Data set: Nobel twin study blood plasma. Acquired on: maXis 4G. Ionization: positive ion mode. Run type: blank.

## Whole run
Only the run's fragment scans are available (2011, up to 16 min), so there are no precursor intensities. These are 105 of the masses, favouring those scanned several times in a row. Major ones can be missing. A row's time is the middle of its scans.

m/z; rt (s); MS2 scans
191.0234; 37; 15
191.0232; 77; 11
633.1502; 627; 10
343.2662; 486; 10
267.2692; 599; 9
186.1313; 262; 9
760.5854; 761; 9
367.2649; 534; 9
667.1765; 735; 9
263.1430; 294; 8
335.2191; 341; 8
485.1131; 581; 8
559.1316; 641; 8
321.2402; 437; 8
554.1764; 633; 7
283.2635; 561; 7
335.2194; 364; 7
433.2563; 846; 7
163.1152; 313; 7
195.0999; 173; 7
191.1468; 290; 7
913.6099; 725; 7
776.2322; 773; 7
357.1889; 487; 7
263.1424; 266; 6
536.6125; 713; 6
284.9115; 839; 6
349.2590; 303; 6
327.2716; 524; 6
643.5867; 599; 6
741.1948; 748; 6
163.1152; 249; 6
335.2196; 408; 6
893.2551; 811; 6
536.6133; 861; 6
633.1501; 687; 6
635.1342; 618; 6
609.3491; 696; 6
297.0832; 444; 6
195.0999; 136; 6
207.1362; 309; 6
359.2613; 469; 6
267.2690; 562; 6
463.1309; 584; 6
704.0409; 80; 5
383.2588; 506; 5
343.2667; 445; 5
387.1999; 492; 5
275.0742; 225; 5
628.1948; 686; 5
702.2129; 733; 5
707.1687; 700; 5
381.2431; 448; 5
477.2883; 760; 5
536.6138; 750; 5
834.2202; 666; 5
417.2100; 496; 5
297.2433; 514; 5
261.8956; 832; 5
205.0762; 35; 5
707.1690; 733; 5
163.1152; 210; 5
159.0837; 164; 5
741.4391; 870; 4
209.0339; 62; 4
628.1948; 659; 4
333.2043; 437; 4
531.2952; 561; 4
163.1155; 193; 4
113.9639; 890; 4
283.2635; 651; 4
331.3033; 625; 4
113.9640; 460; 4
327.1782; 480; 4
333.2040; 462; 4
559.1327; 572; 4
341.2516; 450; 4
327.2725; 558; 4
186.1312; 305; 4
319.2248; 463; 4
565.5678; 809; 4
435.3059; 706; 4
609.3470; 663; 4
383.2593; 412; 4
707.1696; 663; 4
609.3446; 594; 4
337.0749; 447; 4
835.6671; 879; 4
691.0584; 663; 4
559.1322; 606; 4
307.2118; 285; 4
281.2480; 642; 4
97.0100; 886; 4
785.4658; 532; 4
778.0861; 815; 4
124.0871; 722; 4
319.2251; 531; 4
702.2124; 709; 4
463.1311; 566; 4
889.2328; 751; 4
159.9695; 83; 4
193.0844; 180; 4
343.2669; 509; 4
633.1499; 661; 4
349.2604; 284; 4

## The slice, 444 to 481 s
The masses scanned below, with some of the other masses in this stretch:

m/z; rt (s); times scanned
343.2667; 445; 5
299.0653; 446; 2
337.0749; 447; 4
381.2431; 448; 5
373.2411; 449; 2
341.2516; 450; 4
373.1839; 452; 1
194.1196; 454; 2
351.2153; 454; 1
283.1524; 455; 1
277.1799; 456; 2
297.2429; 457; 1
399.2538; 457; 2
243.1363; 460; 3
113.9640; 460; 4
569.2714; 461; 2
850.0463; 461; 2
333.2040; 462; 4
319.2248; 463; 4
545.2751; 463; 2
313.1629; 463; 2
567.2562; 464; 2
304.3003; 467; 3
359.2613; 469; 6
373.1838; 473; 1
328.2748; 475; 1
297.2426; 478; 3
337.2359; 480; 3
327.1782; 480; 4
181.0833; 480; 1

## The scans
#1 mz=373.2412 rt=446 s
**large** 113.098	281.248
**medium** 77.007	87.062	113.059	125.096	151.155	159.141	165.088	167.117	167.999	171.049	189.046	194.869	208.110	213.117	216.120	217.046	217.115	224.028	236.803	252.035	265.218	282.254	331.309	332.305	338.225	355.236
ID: Fragments with one fitting formula: 125.096 C8H13O+.

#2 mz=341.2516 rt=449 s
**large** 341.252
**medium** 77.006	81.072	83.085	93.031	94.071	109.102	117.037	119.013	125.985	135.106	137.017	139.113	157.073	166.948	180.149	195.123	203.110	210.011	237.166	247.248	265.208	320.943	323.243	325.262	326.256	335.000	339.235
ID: Fragments with one fitting formula: 139.113 C9H15O+, 83.085 C6H11+.

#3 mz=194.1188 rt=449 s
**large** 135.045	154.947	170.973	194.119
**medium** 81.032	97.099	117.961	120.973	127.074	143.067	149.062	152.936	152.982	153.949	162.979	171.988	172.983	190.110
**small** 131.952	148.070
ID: Best ion formula, uncertain: C11H16NO2+. A better scan would help confirm this. Some main peaks are unassigned, so the spectrum may be mixed.

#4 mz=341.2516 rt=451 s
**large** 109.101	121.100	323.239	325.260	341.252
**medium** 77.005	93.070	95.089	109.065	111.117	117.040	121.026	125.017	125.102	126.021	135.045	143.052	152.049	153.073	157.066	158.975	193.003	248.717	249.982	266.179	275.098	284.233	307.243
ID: Fragments with one fitting formula: 111.117 C8H15+, 109.101 C8H13+, 109.065 C7H9O+, 93.070 C7H9+.

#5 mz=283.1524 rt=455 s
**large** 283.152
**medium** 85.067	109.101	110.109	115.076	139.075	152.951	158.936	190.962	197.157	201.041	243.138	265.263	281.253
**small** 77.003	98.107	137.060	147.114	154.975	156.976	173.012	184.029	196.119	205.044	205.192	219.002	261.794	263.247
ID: Fragments with one fitting formula: 109.101 C8H13+.

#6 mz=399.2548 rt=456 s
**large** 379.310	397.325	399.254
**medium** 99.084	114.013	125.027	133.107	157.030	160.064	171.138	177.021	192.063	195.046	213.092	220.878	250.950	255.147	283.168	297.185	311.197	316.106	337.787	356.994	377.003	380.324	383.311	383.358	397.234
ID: Best ion formula, uncertain: C25H35O4+. A better scan would help confirm this. Some main peaks are unassigned, so the spectrum may be mixed.

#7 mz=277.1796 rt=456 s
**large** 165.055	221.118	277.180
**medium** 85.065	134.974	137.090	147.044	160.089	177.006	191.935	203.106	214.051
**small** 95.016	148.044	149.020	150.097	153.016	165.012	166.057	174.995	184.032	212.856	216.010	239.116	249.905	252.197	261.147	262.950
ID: The ion is C17H25O3+. A better scan would help confirm this. Confidence 0.92.
Peak formulas, by exact mass: m/z 85.065 C5H9O+; m/z 147.044 C9H7O2+; m/z 160.089 C11H12O+•; m/z 165.055 C9H9O3+; m/z 203.106 C13H15O2+ (C4H10O lost); m/z 221.118 C13H17O3+ (C4H8 lost); m/z 261.147 C16H21O3+ (CH4 lost); m/z 277.180 C17H25O3+ (precursor)

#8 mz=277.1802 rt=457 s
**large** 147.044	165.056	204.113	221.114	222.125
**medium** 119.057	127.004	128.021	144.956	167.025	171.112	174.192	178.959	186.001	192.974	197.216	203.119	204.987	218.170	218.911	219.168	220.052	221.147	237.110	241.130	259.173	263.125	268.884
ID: Best ion formula, uncertain: C17H25O3+. Some main peaks are unassigned, so the spectrum may be mixed.

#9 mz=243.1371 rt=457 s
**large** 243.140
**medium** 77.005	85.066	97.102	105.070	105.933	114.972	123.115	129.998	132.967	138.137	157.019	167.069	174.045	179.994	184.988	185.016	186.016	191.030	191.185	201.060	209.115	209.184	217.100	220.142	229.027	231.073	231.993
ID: Fragments with one fitting formula: 105.070 C8H9+, 97.102 C7H13+.

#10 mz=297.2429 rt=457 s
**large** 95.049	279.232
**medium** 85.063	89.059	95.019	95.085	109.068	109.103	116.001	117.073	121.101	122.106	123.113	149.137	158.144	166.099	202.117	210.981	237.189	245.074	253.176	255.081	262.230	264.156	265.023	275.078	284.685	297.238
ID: The ion is C18H33O3+. Some main peaks are unassigned, so the spectrum may be mixed.

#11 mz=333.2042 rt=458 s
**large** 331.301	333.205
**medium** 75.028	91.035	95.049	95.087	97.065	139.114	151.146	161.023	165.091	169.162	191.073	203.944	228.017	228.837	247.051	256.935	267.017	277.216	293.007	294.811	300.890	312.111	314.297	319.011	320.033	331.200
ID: Fragments with one fitting formula: 97.065 C6H9O+, 95.049 C6H7O+.

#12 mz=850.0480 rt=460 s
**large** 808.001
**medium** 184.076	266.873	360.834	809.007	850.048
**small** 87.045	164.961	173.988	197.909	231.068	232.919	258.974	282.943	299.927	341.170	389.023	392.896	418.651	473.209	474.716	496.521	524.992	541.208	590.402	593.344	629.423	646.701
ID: Losses from the precursor: C3H6 to 808.001. Fragments with one fitting formula: 87.045 C4H7O2+.

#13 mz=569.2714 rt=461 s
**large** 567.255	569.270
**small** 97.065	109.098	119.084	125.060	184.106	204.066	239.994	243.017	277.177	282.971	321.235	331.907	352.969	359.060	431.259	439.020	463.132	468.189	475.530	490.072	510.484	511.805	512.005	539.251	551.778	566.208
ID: Fragments with one fitting formula: 125.060 C7H9O2+, 97.065 C6H9O+.

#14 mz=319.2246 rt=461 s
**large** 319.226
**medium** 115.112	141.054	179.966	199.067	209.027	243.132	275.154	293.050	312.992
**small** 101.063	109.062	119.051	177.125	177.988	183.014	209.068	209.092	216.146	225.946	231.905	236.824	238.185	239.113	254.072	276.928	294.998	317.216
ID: The ion is C18H32NaO3+. Another ion of the same compound would help confirm this.

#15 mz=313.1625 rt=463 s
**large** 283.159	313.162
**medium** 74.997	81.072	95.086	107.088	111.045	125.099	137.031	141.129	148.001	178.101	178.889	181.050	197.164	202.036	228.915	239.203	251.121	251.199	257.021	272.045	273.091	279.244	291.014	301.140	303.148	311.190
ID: Fragments with one fitting formula: 95.086 C7H11+.

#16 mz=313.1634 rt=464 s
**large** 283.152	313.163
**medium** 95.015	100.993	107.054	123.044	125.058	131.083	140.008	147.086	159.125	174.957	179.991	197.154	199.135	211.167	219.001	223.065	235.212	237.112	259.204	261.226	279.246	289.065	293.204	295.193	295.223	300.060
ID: Losses from the precursor: CH2O to 283.152.

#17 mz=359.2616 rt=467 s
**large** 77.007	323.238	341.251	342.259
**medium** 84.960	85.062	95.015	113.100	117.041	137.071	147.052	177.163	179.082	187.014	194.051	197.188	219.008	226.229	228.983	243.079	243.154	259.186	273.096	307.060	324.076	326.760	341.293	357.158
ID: Losses from the precursor: H2O to 341.251. Fragments with one fitting formula: 137.071 C7H9N2O+.

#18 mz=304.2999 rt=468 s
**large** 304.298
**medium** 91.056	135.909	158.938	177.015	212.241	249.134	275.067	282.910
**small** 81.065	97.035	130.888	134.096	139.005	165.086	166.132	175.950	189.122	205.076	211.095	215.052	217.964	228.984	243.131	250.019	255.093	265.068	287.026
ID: Best ion formula, uncertain: C21H38N+.

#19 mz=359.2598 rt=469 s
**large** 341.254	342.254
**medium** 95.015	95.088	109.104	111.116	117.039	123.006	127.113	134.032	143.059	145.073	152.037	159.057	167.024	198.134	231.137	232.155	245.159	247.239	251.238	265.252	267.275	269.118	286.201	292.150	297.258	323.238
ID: Losses from the precursor: 2 H2O to 323.238. Fragments with one fitting formula: 111.116 C8H15+.

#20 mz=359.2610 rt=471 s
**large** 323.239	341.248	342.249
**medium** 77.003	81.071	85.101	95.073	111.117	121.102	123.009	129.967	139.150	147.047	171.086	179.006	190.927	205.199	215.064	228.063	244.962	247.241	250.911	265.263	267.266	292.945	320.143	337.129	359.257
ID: Losses from the precursor: 2 H2O to 323.239. Fragments with one fitting formula: 121.102 C9H13+, 111.117 C8H15+, 85.101 C6H13+, 81.071 C6H9+.

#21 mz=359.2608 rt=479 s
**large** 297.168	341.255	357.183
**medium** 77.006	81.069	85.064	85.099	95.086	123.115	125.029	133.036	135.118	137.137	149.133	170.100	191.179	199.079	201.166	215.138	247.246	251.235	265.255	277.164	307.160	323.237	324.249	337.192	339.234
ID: Fragments with one fitting formula: 149.133 C11H17+, 95.086 C7H11+, 81.069 C6H9+.

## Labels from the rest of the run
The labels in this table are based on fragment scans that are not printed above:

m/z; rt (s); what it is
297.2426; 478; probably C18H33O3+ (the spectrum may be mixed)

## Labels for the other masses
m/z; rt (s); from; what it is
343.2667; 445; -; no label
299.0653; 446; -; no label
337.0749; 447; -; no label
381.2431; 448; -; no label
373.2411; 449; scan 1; no label
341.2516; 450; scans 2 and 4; no label
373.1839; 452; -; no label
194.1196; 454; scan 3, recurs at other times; tentatively C11H16NO2+ (the spectrum may be mixed) (perhaps background, or a peak's tail)
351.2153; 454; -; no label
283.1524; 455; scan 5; no label
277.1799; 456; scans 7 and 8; probably C17H25O3+
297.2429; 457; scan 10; probably C18H33O3+ (the spectrum may be mixed)
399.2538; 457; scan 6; tentatively C25H35O4+ (the spectrum may be mixed)
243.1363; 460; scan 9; no label
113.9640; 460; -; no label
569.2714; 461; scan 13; no label
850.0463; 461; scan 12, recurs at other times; no label (perhaps background, or a peak's tail)
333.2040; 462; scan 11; no label
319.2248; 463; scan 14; probably C18H32NaO3+
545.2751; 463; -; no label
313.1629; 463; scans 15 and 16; no label
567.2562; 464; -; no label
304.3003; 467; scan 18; tentatively C21H38N+
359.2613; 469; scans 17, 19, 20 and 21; no label
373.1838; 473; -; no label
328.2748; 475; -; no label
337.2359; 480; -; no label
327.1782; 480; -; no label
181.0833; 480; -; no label